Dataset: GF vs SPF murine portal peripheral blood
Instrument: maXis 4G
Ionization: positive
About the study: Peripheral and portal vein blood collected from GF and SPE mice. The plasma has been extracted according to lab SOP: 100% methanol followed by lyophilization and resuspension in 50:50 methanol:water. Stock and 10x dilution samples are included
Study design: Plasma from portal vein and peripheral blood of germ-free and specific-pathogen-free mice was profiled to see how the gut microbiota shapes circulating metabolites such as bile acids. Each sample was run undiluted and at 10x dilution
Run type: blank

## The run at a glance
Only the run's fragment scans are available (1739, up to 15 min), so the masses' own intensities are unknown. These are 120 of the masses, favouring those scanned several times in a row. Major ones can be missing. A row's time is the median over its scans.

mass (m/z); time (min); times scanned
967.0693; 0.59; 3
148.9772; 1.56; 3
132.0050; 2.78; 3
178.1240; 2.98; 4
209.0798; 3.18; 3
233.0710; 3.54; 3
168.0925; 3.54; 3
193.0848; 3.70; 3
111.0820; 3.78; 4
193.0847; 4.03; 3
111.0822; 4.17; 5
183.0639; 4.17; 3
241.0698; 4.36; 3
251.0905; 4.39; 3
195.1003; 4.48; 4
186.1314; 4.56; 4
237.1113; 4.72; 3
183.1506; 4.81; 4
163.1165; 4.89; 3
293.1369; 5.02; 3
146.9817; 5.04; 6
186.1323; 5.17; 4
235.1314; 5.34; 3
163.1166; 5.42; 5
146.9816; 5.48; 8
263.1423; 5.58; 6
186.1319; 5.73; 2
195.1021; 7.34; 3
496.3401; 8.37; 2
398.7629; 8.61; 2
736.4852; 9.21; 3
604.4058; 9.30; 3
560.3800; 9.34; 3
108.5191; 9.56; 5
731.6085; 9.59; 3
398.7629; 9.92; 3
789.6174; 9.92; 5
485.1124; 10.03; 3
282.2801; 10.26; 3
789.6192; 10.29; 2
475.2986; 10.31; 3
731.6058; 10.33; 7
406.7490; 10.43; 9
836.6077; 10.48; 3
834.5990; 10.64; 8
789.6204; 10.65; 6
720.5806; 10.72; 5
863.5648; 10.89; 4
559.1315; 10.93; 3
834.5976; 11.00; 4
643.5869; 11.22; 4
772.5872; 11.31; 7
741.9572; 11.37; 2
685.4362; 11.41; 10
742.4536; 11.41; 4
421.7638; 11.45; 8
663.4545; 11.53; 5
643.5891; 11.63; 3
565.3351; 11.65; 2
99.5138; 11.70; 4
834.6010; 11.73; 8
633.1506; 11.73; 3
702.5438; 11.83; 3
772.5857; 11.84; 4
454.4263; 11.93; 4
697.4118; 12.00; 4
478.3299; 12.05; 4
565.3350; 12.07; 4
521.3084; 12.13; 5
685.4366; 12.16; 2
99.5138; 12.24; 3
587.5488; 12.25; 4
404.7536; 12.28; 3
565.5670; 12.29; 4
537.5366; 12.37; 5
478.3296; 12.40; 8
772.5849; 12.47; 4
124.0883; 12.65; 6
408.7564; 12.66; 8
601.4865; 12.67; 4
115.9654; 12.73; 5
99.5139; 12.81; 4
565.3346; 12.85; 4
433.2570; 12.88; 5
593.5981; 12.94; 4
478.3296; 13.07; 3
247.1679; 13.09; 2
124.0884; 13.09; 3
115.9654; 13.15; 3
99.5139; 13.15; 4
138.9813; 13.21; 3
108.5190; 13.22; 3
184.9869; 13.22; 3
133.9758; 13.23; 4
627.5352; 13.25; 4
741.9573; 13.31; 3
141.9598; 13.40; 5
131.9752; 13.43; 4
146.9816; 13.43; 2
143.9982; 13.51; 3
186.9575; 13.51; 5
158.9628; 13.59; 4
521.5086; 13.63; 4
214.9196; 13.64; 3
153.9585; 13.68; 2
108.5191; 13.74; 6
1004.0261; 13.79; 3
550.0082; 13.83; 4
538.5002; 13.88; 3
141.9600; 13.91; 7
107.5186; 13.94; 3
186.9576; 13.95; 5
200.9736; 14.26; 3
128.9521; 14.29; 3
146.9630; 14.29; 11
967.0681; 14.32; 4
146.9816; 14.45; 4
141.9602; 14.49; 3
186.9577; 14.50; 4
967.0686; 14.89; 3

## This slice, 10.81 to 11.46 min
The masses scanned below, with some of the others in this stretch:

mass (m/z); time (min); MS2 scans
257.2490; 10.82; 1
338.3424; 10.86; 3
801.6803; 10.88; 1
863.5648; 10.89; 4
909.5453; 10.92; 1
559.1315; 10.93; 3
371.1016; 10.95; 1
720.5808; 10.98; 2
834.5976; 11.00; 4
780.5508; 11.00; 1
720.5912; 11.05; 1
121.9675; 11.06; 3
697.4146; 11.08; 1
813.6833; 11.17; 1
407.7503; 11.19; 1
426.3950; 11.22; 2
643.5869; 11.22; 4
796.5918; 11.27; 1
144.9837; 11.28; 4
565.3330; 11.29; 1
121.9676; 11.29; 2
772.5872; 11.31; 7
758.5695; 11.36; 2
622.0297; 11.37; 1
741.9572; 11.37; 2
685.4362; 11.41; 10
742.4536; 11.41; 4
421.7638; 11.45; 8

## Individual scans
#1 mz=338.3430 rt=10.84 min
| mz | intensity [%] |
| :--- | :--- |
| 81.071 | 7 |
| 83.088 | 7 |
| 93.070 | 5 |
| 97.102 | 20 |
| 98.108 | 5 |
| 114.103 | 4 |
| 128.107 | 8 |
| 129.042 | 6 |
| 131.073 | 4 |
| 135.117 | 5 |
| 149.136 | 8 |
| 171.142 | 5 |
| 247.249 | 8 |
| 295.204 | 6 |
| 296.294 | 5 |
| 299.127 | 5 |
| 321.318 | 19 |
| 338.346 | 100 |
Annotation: Tentative composition C22H44NO+.

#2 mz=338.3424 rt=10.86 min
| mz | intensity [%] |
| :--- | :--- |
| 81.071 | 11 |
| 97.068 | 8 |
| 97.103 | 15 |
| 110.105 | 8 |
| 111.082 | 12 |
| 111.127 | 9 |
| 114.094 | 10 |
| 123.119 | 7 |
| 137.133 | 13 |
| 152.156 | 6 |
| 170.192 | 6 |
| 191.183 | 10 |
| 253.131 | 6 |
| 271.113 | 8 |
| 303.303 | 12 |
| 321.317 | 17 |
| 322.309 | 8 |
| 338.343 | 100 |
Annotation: Probably FA 22:1 amide, C22H43NO, as [M+H]+.

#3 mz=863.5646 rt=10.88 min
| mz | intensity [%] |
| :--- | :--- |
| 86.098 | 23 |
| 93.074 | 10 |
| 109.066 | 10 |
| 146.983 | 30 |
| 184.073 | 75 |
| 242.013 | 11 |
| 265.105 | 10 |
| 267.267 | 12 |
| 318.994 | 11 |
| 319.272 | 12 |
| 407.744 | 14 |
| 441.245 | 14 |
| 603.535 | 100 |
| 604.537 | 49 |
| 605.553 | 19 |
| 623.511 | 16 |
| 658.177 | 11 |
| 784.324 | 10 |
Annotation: Not annotated.

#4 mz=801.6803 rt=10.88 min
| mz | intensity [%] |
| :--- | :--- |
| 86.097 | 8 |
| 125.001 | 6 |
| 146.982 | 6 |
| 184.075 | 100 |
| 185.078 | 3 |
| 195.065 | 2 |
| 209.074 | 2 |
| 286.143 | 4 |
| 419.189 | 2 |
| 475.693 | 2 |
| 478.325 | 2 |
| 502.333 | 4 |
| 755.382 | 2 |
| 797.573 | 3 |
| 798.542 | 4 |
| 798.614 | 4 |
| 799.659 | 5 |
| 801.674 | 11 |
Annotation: Tentatively the lipid SM 41:1;O2 (C46H93N2O6P, [M+H]+). Estimated probability 0.58.
Peak assignments: 86.097: C5H12N+; 125.001: C2H6O4P+; 184.075: C5H15NO4P+

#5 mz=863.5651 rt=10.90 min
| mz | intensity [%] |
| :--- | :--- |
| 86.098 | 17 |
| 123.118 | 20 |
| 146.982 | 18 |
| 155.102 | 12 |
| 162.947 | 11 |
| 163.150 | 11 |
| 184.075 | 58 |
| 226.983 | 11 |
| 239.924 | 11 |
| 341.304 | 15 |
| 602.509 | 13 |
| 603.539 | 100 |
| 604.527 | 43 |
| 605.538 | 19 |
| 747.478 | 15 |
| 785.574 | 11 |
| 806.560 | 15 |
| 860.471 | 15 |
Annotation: Not annotated.

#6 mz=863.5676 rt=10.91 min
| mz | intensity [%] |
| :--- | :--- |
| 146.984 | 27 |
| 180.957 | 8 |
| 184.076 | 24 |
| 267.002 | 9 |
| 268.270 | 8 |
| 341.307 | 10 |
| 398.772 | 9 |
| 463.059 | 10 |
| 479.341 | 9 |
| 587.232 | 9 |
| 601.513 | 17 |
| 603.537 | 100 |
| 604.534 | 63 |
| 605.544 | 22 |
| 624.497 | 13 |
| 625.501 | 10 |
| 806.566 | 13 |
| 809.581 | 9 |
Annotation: Likely formula C45H83O13P ([M+H]+, ion C45H84O13P+). A better scan would help confirm this. Estimated probability 0.74.
Peak assignments: 146.984: C4H4O4P+; 341.307: C21H41O3+; 479.341: C28H47O6+; 603.537: C39H71O4+; 624.497: C37H68O7+•; 625.501: C37H70O5P+

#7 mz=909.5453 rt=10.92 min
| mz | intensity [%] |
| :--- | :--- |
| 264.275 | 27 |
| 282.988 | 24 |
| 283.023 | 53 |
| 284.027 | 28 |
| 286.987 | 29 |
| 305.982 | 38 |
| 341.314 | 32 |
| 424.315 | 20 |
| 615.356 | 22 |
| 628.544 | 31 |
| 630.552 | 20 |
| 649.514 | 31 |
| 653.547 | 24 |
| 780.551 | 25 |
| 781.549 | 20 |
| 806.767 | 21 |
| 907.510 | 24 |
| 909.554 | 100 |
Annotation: Probably PI 38:4, C47H83O13P, as [M+Na]+. Estimated probability 0.75.

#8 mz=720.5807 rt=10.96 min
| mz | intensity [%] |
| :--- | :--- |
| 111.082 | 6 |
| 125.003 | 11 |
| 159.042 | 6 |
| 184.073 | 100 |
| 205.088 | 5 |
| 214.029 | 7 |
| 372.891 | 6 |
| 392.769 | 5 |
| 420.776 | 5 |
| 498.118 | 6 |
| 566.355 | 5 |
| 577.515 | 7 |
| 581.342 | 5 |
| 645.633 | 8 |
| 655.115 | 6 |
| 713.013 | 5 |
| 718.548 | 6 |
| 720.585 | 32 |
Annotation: Tentative composition C40H81NO7P+. What was isolated is the M+2 isotope of that ion.

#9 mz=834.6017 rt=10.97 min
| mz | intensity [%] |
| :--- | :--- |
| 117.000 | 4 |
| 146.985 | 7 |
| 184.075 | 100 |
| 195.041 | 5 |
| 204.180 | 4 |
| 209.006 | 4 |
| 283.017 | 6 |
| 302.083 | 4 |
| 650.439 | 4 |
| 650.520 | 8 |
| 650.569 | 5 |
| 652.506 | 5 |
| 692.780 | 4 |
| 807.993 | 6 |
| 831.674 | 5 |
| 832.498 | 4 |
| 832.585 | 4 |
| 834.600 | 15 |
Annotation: Probably PC 40:6, C48H84NO8P, as [M+H]+. Estimated probability 0.75.
Peak assignments: 146.985: C4H4O4P+; 184.075: C5H15NO4P+; 283.017: C15H8O4P+; 302.083: C19H12NO3+; 650.520: C42H68NO4+; 834.600: C48H85NO8P+ precursor

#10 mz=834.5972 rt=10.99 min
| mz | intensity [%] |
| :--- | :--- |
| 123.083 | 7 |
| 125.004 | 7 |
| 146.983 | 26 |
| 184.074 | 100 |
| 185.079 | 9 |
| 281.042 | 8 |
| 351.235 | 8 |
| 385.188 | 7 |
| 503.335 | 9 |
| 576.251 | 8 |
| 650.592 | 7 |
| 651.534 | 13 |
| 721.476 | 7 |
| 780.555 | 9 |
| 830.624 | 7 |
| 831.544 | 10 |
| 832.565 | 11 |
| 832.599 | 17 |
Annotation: Probably PC 40:6, C48H84NO8P, as [M+H]+. Estimated probability 0.75.
Peak assignments: 184.074: C5H15NO4P+; 281.042: C9H14O8P+; 351.235: C24H31O2+; 780.555: C44H79NO8P+ (C4H6 lost)

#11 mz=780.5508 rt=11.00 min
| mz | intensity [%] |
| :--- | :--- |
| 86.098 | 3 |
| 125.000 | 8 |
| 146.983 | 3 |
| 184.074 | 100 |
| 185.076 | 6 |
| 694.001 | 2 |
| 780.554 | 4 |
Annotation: Likely formula C44H78NO8P ([M+H]+, ion C44H79NO8P+). Estimated probability 0.99. Class: Glycerophospholipids.
Peak assignments: 125.000: C2H6O4P+; 184.074: C5H15NO4P+; 780.554: C44H79NO8P+ precursor

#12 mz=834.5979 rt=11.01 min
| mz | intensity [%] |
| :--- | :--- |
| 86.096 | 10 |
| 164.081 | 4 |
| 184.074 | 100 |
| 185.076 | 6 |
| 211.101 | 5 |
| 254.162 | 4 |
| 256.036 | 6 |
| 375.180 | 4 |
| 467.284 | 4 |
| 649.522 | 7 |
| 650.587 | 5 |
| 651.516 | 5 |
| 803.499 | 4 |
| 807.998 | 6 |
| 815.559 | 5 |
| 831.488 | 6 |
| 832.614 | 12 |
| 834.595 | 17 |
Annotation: phosphatidylcholine; PC 40:6; C48H84NO8P; [M+H]+.
Peak assignments: 86.096: C5H12N+; 184.074: C5H15NO4P+

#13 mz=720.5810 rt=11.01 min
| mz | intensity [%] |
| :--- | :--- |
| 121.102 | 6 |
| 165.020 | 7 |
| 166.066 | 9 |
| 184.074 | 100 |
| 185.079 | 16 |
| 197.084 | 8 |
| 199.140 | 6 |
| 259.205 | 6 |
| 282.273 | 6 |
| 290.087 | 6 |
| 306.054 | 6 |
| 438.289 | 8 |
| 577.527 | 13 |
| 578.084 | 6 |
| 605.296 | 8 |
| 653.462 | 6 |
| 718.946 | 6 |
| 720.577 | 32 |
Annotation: Tentative composition C40H81NO7P+. What was isolated is the M+2 isotope of that ion. Estimated probability 0.52.

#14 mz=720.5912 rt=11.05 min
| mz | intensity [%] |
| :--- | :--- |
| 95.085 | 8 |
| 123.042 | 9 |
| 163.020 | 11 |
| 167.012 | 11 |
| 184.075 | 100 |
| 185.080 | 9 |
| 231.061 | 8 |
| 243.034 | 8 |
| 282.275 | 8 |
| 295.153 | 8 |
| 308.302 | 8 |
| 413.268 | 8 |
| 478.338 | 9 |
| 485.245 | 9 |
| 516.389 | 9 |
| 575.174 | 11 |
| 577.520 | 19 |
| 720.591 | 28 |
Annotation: [M+H]+ of PC O-32:0, C40H82NO7P (rule-based lipid annotation). Only the total of carbons and double bonds is known.
Peak assignments: 167.012: C4H8O5P+; 184.075: C5H15NO4P+; 413.268: C19H42O7P+; 577.520: C37H69O4+

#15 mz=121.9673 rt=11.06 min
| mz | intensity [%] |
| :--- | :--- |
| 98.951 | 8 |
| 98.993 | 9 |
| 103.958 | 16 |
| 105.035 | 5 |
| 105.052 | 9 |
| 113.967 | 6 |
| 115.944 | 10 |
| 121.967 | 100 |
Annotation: Likely inorganic or metal-containing ion. Estimated probability 0.65.

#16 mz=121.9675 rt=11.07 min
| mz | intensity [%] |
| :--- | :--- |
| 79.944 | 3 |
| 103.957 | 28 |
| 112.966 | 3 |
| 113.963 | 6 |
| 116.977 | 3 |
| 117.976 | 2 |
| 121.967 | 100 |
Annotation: Likely inorganic or metal-containing ion. Estimated probability 0.80.

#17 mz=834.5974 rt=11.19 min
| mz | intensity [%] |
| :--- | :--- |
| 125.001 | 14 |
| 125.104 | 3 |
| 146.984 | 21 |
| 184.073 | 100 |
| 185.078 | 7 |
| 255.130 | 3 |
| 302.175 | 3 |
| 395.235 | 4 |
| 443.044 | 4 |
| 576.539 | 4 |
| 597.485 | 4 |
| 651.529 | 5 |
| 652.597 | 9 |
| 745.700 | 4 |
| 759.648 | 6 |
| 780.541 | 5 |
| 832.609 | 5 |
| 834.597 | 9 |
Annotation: Tentative composition C48H85NO8P+. Estimated probability 0.85.
Peak assignments: 125.001: C2H6O4P+; 146.984: C4H4O4P+; 395.235: C22H36O4P+; 576.539: C37H70NO3+; 834.597: C48H85NO8P+ precursor

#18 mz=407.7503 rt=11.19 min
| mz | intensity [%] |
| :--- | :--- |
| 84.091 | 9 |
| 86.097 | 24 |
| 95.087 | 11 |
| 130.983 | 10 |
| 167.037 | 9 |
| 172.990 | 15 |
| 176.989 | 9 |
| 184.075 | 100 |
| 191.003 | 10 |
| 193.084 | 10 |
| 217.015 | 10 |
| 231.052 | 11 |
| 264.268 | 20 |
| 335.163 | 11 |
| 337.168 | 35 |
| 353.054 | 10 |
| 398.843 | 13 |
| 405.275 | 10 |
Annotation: No annotation.

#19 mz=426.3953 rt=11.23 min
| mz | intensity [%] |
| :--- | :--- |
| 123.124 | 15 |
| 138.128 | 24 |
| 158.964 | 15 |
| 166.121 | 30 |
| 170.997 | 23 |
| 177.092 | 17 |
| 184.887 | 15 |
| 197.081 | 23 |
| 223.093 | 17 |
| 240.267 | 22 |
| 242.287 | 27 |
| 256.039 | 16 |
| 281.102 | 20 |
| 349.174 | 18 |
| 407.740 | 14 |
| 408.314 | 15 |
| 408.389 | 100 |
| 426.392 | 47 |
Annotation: Tentative composition C26H52NO3+. A better scan would help confirm this. Some main peaks are unassigned, so the spectrum may be mixed.

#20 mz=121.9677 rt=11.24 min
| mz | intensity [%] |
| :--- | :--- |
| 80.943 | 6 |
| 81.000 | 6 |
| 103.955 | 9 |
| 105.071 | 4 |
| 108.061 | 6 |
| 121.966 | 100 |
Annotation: Likely inorganic or metal-containing ion. A better scan would help confirm this. Estimated probability 0.70.

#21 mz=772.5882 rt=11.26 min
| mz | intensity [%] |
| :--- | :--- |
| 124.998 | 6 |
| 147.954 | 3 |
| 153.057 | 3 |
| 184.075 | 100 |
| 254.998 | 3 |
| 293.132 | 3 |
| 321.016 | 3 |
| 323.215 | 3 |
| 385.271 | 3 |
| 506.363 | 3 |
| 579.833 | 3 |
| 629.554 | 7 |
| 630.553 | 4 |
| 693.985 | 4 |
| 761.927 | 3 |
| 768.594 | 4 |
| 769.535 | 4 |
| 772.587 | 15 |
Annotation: Tentative composition C43H83NO8P+. Estimated probability 0.89.
Peak assignments: 184.075: C5H15NO4P+; 629.554: C41H73O4+; 772.587: C43H83NO8P+ precursor

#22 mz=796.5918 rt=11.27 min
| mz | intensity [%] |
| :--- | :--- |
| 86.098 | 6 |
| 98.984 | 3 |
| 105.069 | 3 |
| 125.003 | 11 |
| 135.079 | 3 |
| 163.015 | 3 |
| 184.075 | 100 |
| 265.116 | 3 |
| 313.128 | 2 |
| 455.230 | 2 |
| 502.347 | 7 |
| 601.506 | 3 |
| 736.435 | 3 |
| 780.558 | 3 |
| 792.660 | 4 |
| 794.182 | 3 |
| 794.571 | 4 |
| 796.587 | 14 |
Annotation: Tentative composition C45H83NO8P+.
Peak assignments: 184.075: C5H15NO4P+; 796.587: C45H83NO8P+ precursor

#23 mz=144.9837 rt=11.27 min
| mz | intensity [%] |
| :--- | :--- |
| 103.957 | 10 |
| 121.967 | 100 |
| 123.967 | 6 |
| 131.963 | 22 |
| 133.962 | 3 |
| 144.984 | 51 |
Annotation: Likely chromium adduct ion: CrC2H7NO3+. A better scan would help confirm this. Estimated probability 0.82.

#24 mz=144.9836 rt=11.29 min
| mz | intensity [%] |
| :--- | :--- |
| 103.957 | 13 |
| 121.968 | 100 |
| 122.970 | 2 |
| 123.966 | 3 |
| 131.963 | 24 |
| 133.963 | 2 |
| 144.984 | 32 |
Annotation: Likely chromium adduct ion: CrC2H7NO3+. A better scan would help confirm this. Estimated probability 0.77.

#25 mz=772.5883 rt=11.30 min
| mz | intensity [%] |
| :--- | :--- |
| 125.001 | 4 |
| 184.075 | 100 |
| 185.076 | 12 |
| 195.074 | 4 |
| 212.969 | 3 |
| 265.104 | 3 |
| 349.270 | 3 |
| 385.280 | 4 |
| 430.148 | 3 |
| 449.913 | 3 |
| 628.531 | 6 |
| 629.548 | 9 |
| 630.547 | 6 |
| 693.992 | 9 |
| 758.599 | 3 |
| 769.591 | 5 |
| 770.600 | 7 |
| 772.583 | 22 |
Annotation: Tentative composition C43H83NO8P+. Estimated probability 0.84.
Peak assignments: 184.075: C5H15NO4P+; 772.583: C43H83NO8P+ precursor

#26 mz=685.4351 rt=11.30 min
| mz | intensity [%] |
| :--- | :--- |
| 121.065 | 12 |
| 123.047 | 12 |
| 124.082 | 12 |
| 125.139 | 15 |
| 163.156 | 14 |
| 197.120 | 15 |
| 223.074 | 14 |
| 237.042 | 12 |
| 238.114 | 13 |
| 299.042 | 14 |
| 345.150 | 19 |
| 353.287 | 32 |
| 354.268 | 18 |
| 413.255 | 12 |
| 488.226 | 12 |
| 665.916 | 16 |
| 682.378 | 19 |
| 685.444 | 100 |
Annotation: Tentative composition C42H63NaO4P+. Another ion of the same compound would help confirm this.

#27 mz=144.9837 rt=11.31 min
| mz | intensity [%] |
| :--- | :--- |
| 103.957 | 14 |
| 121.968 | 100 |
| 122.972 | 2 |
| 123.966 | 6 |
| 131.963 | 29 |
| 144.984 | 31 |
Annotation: Likely chromium adduct ion: CrC2H7NO3+. A better scan would help confirm this. Estimated probability 0.77.

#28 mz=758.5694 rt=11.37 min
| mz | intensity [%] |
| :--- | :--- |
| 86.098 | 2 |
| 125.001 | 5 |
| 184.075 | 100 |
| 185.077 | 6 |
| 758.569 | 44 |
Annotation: Tentatively the lipid PC 34:2 (C42H80NO8P, [M+H]+). Estimated probability 0.54.
Peak assignments: 125.001: C2H6O4P+; 184.075: C5H15NO4P+; 758.569: C42H81NO8P+ precursor

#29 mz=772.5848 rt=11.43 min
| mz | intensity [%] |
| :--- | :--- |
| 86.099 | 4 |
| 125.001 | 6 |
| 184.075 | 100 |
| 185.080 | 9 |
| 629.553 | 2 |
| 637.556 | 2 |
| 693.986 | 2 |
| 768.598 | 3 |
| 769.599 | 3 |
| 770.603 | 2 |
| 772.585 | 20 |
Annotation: Composition C43H83NO8P+; not identified further. Estimated probability 0.99.
Peak assignments: 125.001: C2H6O4P+; 184.075: C5H15NO4P+; 772.585: C43H83NO8P+ precursor

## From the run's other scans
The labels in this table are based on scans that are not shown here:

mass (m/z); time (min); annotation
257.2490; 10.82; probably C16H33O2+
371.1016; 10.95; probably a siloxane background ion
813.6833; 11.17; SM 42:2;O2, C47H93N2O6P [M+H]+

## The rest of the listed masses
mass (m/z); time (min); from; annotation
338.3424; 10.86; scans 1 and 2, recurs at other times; likely FA 22:1 amide, C22H43NO [M+H]+, usually a lab contaminant (perhaps background, or a peak's tail)
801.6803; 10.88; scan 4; tentatively SM 41:1;O2, C46H93N2O6P [M+H]+
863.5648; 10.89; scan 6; probably C45H83O13P [M+H]+
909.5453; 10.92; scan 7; likely PI 38:4, C47H83O13P [M+Na]+
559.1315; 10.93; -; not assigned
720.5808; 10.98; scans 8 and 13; perhaps an isotope peak of C40H81NO7P+
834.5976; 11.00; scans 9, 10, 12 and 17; likely PC 40:6, C48H84NO8P [M+H]+
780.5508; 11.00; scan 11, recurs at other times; probably C44H78NO8P [M+H]+ (perhaps background, or a peak's tail)
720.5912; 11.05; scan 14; PC O-32:0, C40H82NO7P [M+H]+
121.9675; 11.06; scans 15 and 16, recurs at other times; probably an inorganic or metal-containing ion (perhaps background, or a peak's tail)
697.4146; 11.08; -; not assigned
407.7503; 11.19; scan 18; not assigned
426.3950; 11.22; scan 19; tentatively C26H52NO3+ (the spectrum may be mixed)
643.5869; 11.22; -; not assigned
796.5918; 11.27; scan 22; tentatively C45H83NO8P+
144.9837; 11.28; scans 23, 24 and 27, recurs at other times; probably a chromium adduct ion (perhaps background, or a peak's tail)
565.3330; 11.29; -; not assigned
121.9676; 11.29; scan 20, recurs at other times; probably an inorganic or metal-containing ion (perhaps background, or a peak's tail)
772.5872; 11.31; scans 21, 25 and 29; tentatively C43H83NO8P+
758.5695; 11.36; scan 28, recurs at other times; tentatively PC 34:2, C42H80NO8P [M+H]+ (perhaps background, or a peak's tail)
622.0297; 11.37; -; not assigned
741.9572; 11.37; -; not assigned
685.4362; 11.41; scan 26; tentatively C42H63NaO4P+
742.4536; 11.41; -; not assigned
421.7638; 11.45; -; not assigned